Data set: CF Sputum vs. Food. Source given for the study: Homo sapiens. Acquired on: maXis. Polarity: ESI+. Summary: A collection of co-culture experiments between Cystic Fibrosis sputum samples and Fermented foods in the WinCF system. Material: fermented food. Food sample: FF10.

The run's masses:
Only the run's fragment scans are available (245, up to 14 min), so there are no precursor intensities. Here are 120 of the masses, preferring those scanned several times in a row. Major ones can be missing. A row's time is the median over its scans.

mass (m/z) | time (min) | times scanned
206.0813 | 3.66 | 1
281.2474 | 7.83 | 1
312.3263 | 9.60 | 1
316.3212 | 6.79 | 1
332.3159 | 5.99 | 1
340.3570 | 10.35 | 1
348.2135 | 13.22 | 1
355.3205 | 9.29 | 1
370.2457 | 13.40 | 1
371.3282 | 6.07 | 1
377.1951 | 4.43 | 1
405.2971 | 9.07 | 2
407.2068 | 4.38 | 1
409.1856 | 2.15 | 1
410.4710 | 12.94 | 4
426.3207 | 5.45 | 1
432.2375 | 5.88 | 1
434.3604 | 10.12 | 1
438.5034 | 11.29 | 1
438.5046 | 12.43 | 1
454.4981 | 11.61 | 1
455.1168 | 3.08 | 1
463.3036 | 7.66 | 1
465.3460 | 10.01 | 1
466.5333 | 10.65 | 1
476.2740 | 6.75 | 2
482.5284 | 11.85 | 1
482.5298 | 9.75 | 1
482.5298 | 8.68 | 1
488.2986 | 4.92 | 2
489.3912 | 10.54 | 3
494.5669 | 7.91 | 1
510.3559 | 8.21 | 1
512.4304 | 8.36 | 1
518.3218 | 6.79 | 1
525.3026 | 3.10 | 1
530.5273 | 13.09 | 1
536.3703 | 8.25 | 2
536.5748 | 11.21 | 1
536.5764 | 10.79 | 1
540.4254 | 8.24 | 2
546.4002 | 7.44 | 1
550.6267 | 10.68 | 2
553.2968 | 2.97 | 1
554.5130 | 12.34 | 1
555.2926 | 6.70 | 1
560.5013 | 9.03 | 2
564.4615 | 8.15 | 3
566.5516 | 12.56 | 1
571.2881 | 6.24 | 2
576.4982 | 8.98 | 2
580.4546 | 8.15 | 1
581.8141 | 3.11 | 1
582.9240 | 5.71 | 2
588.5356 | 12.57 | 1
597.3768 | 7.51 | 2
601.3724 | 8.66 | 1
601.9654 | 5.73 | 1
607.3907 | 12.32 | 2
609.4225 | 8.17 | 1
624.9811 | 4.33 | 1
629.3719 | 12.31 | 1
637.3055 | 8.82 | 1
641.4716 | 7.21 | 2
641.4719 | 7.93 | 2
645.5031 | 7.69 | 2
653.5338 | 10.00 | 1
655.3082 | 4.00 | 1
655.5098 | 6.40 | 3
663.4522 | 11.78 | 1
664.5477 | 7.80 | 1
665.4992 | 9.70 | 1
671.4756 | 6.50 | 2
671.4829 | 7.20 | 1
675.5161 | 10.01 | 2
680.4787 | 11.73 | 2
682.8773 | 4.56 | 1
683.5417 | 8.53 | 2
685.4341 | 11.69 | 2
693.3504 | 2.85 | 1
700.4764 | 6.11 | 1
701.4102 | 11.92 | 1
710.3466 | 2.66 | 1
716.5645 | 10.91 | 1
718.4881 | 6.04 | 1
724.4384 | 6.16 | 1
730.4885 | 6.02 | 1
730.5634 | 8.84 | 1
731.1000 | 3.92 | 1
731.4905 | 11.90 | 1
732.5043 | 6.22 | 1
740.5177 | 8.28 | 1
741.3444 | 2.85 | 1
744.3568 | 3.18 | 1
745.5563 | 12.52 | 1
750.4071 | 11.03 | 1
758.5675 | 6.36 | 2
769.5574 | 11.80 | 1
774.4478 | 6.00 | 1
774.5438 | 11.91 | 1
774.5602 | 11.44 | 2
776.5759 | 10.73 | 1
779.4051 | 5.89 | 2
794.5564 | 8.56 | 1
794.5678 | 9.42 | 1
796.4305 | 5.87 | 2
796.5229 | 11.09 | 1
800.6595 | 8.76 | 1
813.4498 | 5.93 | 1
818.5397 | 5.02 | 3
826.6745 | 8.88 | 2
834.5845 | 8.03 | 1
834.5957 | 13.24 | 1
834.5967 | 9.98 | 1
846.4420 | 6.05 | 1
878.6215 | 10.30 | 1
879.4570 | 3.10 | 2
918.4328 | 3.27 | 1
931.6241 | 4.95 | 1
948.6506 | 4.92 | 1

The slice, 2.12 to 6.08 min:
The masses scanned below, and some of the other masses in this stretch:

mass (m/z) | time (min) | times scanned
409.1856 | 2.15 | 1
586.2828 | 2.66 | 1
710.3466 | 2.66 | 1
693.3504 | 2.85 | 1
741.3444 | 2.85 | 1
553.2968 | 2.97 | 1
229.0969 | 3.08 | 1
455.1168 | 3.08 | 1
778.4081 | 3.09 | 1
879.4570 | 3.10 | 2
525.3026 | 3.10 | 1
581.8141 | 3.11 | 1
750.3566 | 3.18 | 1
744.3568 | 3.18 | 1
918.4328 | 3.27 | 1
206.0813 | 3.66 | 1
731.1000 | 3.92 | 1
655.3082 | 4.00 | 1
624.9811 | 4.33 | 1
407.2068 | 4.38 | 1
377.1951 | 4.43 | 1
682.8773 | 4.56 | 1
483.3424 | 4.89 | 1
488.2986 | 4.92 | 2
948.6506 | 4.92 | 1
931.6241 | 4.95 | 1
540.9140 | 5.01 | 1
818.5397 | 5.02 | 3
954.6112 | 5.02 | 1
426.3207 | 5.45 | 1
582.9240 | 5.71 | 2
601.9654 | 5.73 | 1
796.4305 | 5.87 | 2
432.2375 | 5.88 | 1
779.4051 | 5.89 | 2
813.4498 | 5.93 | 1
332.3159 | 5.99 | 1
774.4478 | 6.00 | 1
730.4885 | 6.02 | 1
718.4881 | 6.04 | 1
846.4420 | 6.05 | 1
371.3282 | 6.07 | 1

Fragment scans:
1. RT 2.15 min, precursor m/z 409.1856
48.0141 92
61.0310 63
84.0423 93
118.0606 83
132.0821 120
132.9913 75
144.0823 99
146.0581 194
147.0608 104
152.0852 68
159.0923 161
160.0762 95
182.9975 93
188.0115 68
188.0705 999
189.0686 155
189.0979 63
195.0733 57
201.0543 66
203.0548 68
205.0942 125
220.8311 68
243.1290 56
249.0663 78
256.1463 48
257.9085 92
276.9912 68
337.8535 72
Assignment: Likely formula C22H24N4O4 ([M+H]+, ion C22H25N4O4+). A better scan would help confirm this. Confidence 0.88.
Peaks: 249.0663 C15H9N2O2+ | 205.0942 C6H13N4O4+ | 201.0543 C12H9O3+ | 189.0979 C6H13N4O3+ | 188.0705 C11H10NO2+ | 160.0762 C10H10NO+ | 159.0923 C10H11N2+ | 118.0606 C3H8N3O2+

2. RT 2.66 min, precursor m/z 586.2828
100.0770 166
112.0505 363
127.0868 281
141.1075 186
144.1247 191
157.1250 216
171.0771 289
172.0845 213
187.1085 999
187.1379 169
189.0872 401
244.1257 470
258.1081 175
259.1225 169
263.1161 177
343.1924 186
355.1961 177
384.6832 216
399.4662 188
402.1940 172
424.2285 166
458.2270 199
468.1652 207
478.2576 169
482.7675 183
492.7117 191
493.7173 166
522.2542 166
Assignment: Neutral losses: C6H10O5 to 424.2285. By mass alone: 127.0868 C6H11N2O+, 112.0505 C4H6N3O+.

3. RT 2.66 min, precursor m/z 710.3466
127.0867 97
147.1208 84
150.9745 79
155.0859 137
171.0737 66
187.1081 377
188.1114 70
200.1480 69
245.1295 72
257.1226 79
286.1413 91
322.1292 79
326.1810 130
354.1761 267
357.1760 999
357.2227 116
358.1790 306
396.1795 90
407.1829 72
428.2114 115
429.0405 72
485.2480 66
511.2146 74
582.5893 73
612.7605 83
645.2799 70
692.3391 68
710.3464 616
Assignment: By mass alone: 155.0859 C12H11+, 127.0867 C6H11N2O+.

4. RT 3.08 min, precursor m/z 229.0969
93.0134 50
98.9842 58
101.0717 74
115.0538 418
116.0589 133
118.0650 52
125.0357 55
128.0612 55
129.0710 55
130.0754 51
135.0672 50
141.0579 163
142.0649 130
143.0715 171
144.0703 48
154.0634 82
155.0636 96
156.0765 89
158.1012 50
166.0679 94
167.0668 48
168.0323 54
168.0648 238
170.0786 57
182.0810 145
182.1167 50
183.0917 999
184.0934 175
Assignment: Ion formula C13H13N2O2+; adduct and structure open. A better scan would help confirm this. Confidence 0.90.
Peaks: 183.0917 C12H11N2+ (CH2O2 lost) | 142.0649 C10H8N+ (C3H5NO2 lost) | 141.0579 C10H7N+• | 129.0710 C10H9+ | 125.0357 C5H5N2O2+ | 118.0650 C8H8N+ | 115.0538 C9H7+

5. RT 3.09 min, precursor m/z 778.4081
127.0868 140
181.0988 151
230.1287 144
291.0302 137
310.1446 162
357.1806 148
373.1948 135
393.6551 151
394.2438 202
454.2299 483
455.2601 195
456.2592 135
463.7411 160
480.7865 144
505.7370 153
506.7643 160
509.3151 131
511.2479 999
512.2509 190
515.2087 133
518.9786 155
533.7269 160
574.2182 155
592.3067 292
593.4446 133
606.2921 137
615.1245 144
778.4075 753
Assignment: By mass alone: 127.0868 C6H11N2O+.

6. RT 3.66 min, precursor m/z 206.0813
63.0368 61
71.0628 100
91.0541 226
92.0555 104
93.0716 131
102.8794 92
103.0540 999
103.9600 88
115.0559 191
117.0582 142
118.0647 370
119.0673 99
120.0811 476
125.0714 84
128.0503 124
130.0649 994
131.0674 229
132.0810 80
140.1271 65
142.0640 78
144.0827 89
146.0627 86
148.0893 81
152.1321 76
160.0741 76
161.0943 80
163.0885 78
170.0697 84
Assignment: Tentatively Indolelactic acid, O=C(O)C(O)Cc1c[nH]c2ccccc12 (C11H11NO3, [M+H]+). Confidence 0.56.
Candidates for C11H11NO3 [M+H]+, with the chance of each: Indolelactic acid, O=C(O)C(O)Cc1c[nH]c2ccccc12 (56%) | something else (44%)
Peaks: 132.0810 C9H10N+ (C2H2O3 lost) | 130.0649 C9H8N+ (C2H4O3 lost) | 128.0503 C9H6N+ (C2H6O3 lost) | 120.0811 C8H10N+ (C3H2O3 lost) | 118.0647 C8H8N+ (C3H4O3 lost) | 117.0582 C8H7N+• | 103.0540 C8H7+ | 91.0541 C7H7+

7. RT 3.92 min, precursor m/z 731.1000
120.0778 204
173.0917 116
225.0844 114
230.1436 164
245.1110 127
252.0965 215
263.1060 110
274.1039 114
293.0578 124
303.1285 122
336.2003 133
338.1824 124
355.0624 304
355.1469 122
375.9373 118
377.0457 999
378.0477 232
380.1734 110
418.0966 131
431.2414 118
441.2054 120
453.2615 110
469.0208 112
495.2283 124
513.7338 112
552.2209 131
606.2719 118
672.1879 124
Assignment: By mass alone: 173.0917 C7H13N2O3+.

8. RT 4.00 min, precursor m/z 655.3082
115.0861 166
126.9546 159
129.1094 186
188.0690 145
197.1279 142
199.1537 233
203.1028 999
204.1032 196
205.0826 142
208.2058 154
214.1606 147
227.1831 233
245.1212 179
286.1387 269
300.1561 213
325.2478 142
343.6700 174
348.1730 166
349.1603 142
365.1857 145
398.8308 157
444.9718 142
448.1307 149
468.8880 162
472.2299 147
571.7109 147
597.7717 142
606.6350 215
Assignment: By mass alone: 115.0861 C5H11N2O+.

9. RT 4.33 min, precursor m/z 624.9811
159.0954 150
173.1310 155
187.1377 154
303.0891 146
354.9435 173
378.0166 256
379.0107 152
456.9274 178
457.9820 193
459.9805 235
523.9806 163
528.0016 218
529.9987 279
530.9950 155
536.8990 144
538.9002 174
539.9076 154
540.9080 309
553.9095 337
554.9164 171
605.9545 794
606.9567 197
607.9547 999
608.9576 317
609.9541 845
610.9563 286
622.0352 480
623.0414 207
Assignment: Neutral losses: NH3 to 607.9547.

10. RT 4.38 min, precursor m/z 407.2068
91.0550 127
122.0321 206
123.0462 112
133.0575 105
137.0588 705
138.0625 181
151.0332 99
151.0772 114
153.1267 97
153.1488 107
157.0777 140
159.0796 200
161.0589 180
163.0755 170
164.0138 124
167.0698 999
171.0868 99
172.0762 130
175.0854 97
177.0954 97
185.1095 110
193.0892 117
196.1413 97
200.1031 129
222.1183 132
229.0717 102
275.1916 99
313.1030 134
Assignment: By mass alone: 91.0550 C7H7+.

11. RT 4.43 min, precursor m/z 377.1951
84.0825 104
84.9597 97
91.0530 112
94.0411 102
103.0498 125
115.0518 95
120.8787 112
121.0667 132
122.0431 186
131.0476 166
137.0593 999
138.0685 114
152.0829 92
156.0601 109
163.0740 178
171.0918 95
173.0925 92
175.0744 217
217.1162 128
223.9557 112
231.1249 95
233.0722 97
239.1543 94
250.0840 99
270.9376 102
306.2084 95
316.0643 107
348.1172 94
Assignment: By mass alone: 173.0925 C7H13N2O3+, 171.0918 C11H11N2+, 103.0498 C3H7N2O2+.

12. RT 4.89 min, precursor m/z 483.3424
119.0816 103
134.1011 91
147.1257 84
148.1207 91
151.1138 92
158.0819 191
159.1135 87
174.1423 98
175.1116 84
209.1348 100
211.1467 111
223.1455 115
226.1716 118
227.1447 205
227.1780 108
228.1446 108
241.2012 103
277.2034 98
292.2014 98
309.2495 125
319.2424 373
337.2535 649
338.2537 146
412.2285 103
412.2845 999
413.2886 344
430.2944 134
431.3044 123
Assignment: Likely glycocholic acid, CC(CCC(=O)NCC(=O)O)C1CCC2C3C(O)CC4CC(O)CCC4(C)C3CC(O)C12C or a close isomer (C26H43NO6, [M+NH4]+). Confidence 0.89.
Candidates for C26H43NO6 [M+NH4]+, with the chance of each: glycocholic acid, CC(CCC(=O)NCC(=O)O)C1CCC2C3C(O)CC4CC(O)CCC4(C)C3CC(O)C12C (19%) | CC(CCC(=O)NCC(=O)O)C1CCC2C3CC(O)C4C(O)CCCC4(C)C3CC(O)C12C (11%) | CC(CCC(=O)NCC(=O)O)C1CCC2C3CC(O)C4CC(O)CCC4(C)C3CC(O)C12C (10%) | CC(CCC(=O)O)C1CCC2C3C(O)CC4CC(OC(=O)CN)CCC4(C)C3CC(O)C12C (4%) | something else (56%)
Peaks: 431.3044 C26H41NO4+• | 430.2944 C26H40NO4+ (2 H2O + NH3 lost) | 412.2845 C26H38NO3+ | 338.2537 C16H36NO6+ | 337.2535 C24H33O+ | 319.2424 C24H31+ | 226.1716 C17H22+• | 223.1455 C12H19N2O2+ | 175.1116 C12H15O+ | 159.1135 C7H15N2O2+ | 158.0819 C7H12NO3+ | 119.0816 C4H11N2O2+

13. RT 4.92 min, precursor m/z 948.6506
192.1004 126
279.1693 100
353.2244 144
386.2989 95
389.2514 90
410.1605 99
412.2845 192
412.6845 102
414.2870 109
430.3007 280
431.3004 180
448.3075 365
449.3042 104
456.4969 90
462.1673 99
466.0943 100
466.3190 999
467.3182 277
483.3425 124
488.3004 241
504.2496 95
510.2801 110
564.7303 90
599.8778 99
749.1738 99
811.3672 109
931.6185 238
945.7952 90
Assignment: Ion formula C52H90N3O12+; adduct and structure open. This ion alone may not settle the call. Confidence 0.97.
Peaks: 504.2496 C29H34N3O5+ | 488.3004 C28H42NO6+ | 483.3425 C26H47N2O6+ | 467.3182 C30H43O4+ | 466.3190 C26H44NO6+ | 462.1673 C25H24N3O6+ | 448.3075 C26H42NO5+ | 431.3004 C23H43O7+ | 430.3007 C29H38N2O+• | 414.2870 C22H40NO6+ | 412.2845 C26H38NO3+ | 410.1605 C23H24NO6+ | 353.2244 C22H29N2O2+ | 279.1693 C15H23N2O3+

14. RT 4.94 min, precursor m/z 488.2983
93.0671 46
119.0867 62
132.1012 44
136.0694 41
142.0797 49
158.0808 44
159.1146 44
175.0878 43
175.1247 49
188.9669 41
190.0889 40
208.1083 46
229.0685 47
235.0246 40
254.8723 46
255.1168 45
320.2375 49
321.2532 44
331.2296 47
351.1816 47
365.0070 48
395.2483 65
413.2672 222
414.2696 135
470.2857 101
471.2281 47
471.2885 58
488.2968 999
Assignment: Appears at about the same time as scan 12, and the two masses fit one molecule, C26H43NO6, as [M+NH4]+ there and [M+Na]+ here. [M+Na]+ of C26H43NO6; a weak lead is glycocholic acid, CC(CCC(=O)NCC(=O)O)C1CCC2C3C(O)CC4CC(O)CCC4(C)C3CC(O)C12C or something close to it.

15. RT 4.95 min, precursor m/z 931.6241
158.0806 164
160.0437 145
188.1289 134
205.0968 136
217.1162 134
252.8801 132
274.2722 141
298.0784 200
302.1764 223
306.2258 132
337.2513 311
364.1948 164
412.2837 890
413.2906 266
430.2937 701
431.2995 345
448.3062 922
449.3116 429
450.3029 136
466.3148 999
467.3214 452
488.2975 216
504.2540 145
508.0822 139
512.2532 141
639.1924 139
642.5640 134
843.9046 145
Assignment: Comes out with scan 12, and the two masses fit one molecule, C26H43NO6, as [M+NH4]+ there and [2M+H]+ here. The ion is then C52H87N2O12+.
Peaks: 642.5640 C45H72NO+ | 504.2540 C34H34NO3+ | 488.2975 C35H38NO+ | 467.3214 C23H47O9+ | 448.3062 C26H42NO5+ | 413.2906 C23H41O6+ | 412.2837 C26H38NO3+ | 364.1948 C26H24N2+• | 302.1764 C18H24NO3+ | 205.0968 C11H13N2O2+ | 188.1289 C9H18NO3+ | 158.0806 C7H12NO3+

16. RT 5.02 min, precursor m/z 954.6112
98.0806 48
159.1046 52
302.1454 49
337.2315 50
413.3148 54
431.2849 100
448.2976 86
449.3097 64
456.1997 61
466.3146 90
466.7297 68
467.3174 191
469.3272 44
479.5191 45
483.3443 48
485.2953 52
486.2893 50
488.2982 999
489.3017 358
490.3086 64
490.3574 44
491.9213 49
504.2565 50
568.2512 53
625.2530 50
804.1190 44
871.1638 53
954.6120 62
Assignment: Best ion formula, uncertain: C52H86N2NaO12+. The selected precursor is its M+1 isotope peak. Confidence 0.82.

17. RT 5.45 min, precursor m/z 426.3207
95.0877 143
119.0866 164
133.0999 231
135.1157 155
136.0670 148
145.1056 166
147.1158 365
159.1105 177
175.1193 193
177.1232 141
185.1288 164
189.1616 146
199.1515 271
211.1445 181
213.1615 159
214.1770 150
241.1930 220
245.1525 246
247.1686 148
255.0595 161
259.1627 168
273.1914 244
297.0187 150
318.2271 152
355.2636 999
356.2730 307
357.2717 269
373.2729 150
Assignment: Likely cholic acid, CC(CCC(=O)O)C1CCC2C3C(O)CC4CC(O)CCC4(C)C3CC(O)C12C or a close isomer (C24H40O5, [M+NH4]+). Much of the strong signal is not assigned to this ion.

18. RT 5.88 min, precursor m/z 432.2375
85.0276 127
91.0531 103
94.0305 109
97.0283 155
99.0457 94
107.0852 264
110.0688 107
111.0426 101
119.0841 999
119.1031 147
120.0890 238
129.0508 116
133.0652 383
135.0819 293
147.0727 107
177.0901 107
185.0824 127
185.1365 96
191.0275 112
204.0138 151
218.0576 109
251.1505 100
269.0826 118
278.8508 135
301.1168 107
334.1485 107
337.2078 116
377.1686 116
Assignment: Best ion formula, uncertain: C24H34NO6+.

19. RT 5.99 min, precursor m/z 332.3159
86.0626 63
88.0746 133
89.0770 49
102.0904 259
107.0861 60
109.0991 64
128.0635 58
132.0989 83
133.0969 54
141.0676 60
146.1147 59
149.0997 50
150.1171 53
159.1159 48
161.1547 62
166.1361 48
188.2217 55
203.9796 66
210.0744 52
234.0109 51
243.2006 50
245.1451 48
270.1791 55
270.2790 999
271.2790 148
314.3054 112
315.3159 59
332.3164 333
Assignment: Ion formula C19H42NO3+; adduct and structure open. Confidence 0.96.
Peaks: 332.3164 C19H42NO3+ precursor | 314.3054 C19H40NO2+ (H2O lost) | 270.2790 C17H36NO+ (C2H6O2 lost) | 161.1547 C9H21O2+ | 107.0861 C8H11+

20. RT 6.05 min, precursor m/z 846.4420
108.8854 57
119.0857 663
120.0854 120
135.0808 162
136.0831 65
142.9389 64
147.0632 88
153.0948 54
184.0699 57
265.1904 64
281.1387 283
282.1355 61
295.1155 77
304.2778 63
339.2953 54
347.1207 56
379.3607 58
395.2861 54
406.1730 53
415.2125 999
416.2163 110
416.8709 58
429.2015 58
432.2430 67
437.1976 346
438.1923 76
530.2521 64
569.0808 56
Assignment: By mass alone: 135.0808 C9H11O+, 119.0857 C9H11+.

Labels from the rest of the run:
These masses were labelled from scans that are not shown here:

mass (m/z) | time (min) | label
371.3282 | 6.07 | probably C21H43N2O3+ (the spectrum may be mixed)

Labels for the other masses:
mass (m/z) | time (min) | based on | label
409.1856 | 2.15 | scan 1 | probably C22H24N4O4 [M+H]+
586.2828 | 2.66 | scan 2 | unknown
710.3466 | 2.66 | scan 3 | unknown
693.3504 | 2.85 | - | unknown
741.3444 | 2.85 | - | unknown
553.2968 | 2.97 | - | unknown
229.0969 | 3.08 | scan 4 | probably C13H13N2O2+
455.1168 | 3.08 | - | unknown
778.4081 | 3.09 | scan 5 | unknown
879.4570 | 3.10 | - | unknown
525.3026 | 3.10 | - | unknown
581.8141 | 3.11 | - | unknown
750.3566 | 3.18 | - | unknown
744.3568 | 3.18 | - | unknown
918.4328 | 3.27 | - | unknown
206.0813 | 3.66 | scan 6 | tentatively Indolelactic acid, C11H11NO3 [M+H]+
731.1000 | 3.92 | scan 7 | unknown
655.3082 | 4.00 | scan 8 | unknown
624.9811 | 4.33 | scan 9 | unknown
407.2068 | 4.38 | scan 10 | unknown
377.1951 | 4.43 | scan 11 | unknown
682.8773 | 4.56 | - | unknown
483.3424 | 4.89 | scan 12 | likely glycocholic acid or an isomer, C26H43NO6 [M+NH4]+
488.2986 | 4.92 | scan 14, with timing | probably [M+Na]+ of the molecule that gives 483.3424 (likely glycocholic acid or an isomer)
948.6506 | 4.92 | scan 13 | probably C52H90N3O12+
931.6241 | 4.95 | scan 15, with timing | probably [2M+H]+ of the molecule that gives 483.3424 (likely glycocholic acid or an isomer)
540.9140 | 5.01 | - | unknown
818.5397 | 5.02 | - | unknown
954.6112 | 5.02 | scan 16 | perhaps an isotope peak of C52H86N2NaO12+
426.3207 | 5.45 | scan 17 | likely cholic acid or an isomer, C24H40O5 [M+NH4]+ (the spectrum may be mixed)
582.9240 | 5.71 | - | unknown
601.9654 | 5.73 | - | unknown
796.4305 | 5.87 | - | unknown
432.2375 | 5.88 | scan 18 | tentatively C24H34NO6+
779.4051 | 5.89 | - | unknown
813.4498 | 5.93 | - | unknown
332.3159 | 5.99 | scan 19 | C19H42NO3+
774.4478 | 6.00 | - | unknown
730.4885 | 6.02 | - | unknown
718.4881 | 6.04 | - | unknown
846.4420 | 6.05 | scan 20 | unknown

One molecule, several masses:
- At 4.89 min, 3 masses probably come from one molecule, likely glycocholic acid or an isomer (C26H43NO6): 483.3424 [M+NH4]+, 488.2986 [M+Na]+ and 931.6241 [2M+H]+.